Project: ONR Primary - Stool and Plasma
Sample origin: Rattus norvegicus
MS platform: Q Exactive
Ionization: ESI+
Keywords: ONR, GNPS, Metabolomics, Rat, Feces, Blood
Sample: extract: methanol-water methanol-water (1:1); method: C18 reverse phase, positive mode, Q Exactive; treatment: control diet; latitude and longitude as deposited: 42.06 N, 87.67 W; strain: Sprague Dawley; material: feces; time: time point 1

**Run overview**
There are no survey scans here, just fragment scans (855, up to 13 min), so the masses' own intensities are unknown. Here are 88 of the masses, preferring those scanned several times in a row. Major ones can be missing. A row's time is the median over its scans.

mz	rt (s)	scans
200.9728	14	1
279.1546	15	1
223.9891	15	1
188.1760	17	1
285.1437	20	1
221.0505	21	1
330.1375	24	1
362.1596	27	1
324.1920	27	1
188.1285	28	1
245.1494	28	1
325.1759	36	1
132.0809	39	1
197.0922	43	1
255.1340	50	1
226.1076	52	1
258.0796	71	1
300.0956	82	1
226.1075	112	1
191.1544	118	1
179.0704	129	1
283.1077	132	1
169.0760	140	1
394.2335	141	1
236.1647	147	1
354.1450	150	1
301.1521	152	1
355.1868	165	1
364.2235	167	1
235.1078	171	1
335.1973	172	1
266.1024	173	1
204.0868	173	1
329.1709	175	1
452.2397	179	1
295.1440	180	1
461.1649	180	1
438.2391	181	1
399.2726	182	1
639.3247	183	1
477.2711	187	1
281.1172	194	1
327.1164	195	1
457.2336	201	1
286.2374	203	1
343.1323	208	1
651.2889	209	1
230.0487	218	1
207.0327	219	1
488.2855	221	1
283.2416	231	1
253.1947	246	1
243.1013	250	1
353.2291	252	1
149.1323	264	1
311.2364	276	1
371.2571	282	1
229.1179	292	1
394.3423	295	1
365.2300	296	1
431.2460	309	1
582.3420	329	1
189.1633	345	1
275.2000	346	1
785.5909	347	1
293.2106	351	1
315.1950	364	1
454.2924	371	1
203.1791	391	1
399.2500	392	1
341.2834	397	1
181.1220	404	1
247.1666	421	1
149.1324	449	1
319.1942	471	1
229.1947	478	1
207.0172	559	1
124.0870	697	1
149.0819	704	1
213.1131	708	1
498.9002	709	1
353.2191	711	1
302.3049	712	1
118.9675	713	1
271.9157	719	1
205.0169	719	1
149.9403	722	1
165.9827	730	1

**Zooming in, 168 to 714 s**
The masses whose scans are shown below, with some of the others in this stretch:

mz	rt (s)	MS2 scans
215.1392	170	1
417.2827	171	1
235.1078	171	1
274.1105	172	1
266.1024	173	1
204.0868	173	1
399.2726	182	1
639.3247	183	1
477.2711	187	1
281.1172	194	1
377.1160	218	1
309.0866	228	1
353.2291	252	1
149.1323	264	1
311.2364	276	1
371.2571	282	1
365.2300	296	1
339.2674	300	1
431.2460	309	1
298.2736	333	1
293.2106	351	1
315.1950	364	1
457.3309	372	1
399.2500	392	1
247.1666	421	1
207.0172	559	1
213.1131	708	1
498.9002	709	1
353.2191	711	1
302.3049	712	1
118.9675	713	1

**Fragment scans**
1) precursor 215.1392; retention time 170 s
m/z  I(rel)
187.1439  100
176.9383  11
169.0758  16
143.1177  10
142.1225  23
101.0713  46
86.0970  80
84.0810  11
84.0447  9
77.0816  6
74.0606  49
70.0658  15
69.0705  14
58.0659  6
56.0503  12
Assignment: Ion C10H19N2O3+, likely [M+H]+ of C10H18N2O3; structure open.
Annotated peaks: 56.0503: C3H6N+; 58.0659: C3H8N+; 69.0705: C5H9+; 70.0658: C4H8N+; 74.0606: C3H8NO+; 84.0447: C4H6NO+; 84.0810: C5H10N+; 86.0970: C5H12N+; 101.0713: C4H9N2O+; 142.1225: C8H16NO+ loss of C2H3NO2; 143.1177: C7H15N2O+ loss of C3H4O2; 187.1439: C9H19N2O2+ loss of CO
Candidates, with the chance of each: 13% Thr-Ile, CCC(C)C(NC(=O)C(N)C(C)O)C(=O)O as [M+H-H2O]+; 9% CC(C)CC1NC(=O)C(C(C)O)NC1=O as [M+H]+; 7% 3-butan-2-yl-6-(1-hydroxyethyl)piperazine-2,5-dione, CCC(C)C1NC(=O)C(C(C)O)NC1=O as [M+H]+ (in silico); 71% something else

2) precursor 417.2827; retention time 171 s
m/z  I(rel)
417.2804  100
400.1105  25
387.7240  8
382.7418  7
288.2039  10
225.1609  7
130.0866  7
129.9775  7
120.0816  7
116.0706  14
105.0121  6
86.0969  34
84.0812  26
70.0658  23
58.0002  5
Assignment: Small ions: 130.0866 C6H12NO2+, 120.0816 C8H10N+, 116.0706 C5H10NO2+, 86.0969 C5H12N+, 84.0812 C5H10N+, 70.0658 C4H8N+. Possible markers: 120.0816 (phenylalanine immonium), 86.0969 (leucine or isoleucine immonium), 84.0812 (lysine or pipecolate immonium).

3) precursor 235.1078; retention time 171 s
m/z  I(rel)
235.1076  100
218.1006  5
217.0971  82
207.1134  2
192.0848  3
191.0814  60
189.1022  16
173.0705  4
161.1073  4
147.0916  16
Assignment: Tentatively 4-(2-hydroxyethyl)-6,7-dimethyl-1H-quinoxaline-2,3-dione, Cc1cc2[nH]c(=O)c(=O)n(CCO)c2cc1C (C12H14N2O3, [M+H]+).
Annotated peaks: 147.0916: C9H11N2+ loss of C3H4O3; 161.1073: C10H13N2+ loss of C2H2O3; 173.0705: C10H9N2O+ loss of C2H6O2; 189.1022: C11H13N2O+ loss of CH2O2; 191.0814: C10H11N2O2+ loss of C2H4O; 217.0971: C12H13N2O2+ loss of H2O; 235.1076: C12H15N2O3+ (precursor)
Candidates for C12H14N2O3 [M+H]+, with the chance of each: 56% 4-(2-hydroxyethyl)-6,7-dimethyl-1H-quinoxaline-2,3-dione, Cc1cc2[nH]c(=O)c(=O)n(CCO)c2cc1C; 44% something else

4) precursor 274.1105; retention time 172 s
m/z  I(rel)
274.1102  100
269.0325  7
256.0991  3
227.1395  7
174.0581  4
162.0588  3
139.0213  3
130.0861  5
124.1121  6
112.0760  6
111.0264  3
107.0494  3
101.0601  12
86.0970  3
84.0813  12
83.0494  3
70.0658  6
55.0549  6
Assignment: Small ions: 124.1121 C8H14N+, 112.0760 C6H10NO+, 107.0494 C7H7O+, 101.0601 C5H9O2+, 86.0970 C5H12N+, 84.0813 C5H10N+, 83.0494 C5H7O+, 70.0658 C4H8N+, 55.0549 C4H7+. Possible markers: 86.0970 (leucine or isoleucine immonium), 84.0813 (lysine or pipecolate immonium), 70.0658 (proline immonium).

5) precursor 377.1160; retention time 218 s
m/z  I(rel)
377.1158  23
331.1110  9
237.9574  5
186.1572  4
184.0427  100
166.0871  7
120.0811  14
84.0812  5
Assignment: C18H21N2O5S+ fits the precursor's mass; [M+H]+ of C18H20N2O5S. Structure not assigned.
Annotated peaks: 84.0812: C5H10N+; 120.0811: C8H10N+; 166.0871: C9H12NO2+; 184.0427: C8H10NO2S+; 331.1110: C17H19N2O3S+ loss of CH2O2; 377.1158: C18H21N2O5S+ (precursor)

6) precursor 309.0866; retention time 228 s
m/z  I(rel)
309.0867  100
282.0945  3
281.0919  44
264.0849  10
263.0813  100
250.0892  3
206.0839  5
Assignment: Ion formula C17H13N2O4+; adduct and structure open.
Annotated peaks: 263.0813: C16H11N2O2+ loss of CH2O2; 281.0919: C16H13N2O3+ loss of CO; 309.0867: C17H13N2O4+ (precursor)

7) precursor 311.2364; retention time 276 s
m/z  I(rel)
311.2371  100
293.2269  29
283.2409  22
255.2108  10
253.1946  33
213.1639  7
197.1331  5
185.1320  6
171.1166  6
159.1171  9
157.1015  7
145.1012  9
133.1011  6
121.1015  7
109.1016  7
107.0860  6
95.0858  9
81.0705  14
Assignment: Tentative composition C22H31O+.
Annotated peaks: 81.0705: C6H9+; 95.0858: C7H11+; 107.0860: C8H11+; 109.1016: C8H13+; 121.1015: C9H13+; 133.1011: C10H13+; 145.1012: C11H13+; 157.1015: C12H13+; 159.1171: C12H15+; 171.1166: C13H15+; 185.1320: C14H17+; 197.1331: C15H17+; 213.1639: C16H21+ loss of C6H10O; 253.1946: C19H25+ loss of C3H6O; 255.2108: C19H27+ loss of C3H4O; 293.2269: C22H29+ loss of H2O; 311.2371: C22H31O+ (precursor)
Candidates, with the chance of each: 29% CC(C=O)C1CCC2C3=CC=C4CC(O)CCC4(C)C3CCC21C as [M+H-H2O]+; 6% CC(C=O)C1CCC2C3C(O)C=C4CC(O)CCC4(C)C3CCC12C as [M+H-2H2O]+; 6% CC(C(=O)O)C1CCC2C3CCC4=CCC=CC4(C)C3CCC12C as [M+H-H2O]+; 59% something else

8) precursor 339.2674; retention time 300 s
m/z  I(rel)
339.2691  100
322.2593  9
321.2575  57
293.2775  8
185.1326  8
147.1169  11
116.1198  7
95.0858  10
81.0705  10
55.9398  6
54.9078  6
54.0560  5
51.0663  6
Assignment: Tentative composition C24H35O+.
Annotated peaks: 81.0705: C6H9+; 95.0858: C7H11+; 147.1169: C11H15+; 185.1326: C14H17+; 321.2575: C24H33+ loss of H2O; 339.2691: C24H35O+ (precursor)

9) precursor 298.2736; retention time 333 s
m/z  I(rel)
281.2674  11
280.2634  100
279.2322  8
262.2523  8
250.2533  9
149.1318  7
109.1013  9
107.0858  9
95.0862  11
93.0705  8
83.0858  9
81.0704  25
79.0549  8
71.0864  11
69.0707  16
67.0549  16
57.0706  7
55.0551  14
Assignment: Ion C18H36NO2+, likely [M+H]+ of C18H35NO2; structure open.
Annotated peaks: 55.0551: C4H7+; 57.0706: C4H9+; 67.0549: C5H7+; 69.0707: C5H9+; 71.0864: C5H11+; 79.0549: C6H7+; 81.0704: C6H9+; 83.0858: C6H11+; 93.0705: C7H9+; 95.0862: C7H11+; 107.0858: C8H11+; 109.1013: C8H13+; 149.1318: C11H17+; 250.2533: C17H32N+ loss of CH4O2; 262.2523: C18H32N+ loss of 2 H2O; 280.2634: C18H34NO+ loss of H2O

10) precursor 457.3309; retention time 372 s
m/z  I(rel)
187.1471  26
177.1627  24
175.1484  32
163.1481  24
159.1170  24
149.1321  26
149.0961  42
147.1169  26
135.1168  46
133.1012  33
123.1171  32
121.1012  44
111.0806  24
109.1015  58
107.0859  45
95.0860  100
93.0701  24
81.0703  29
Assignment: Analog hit: 2a-Acetoxy-3,22-stictandione | CC(=O)OC1CC2(C)C(CCC3(C)C2CCC2C4(C)CCC(C)(C)C(=O)C4CCC23C)C(C)(C)C1=O | [M+H]+ | delta -42.0470 | -C3H6. Likely C29H44O4, observed as [M+H]+. The link is tentative.
Annotated peaks: 81.0703: C6H9+; 93.0701: C7H9+; 95.0860: C7H11+; 107.0859: C8H11+; 109.1015: C8H13+; 111.0806: C7H11O+; 121.1012: C9H13+; 123.1171: C9H15+; 133.1012: C10H13+; 135.1168: C10H15+; 147.1169: C11H15+; 149.0961: C10H13O+; 149.1321: C11H17+; 159.1170: C12H15+; 163.1481: C12H19+; 175.1484: C13H19+

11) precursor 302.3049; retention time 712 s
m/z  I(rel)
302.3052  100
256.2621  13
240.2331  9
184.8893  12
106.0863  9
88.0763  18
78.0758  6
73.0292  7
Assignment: Ion formula C18H40NO2+; adduct and structure open. Likely class: Fatty Acyls.
Annotated peaks: 73.0292: C3H5O2+; 240.2331: C15H30NO+; 302.3052: C18H40NO2+ (precursor)

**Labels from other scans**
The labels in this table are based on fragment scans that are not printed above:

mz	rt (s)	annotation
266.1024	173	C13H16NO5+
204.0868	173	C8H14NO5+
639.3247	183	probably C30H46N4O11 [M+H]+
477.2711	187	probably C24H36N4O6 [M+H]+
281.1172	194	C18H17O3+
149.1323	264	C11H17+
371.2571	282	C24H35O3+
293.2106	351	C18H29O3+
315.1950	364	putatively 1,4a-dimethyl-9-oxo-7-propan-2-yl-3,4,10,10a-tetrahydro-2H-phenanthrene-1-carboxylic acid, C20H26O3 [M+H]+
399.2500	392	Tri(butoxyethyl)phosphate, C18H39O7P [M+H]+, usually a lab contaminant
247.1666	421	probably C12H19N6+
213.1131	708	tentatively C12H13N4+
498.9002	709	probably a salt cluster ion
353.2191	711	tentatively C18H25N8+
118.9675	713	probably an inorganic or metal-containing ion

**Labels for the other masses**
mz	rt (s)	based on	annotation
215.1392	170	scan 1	probably C10H18N2O3 [M+H]+
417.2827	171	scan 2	unknown
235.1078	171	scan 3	tentatively 4-(2-hydroxyethyl)-6,7-dimethyl-1H-quinoxaline-2,3-dione, C12H14N2O3 [M+H]+
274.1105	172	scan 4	unknown
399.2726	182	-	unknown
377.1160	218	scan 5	probably C18H20N2O5S [M+H]+
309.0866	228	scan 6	C17H13N2O4+
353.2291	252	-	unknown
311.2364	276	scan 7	tentatively C22H31O+
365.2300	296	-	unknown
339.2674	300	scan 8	tentatively C24H35O+
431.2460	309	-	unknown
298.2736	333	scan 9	probably C18H35NO2 [M+H]+
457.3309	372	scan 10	probably C29H44O4 [M+H]+
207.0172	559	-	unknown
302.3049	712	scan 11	C18H40NO2+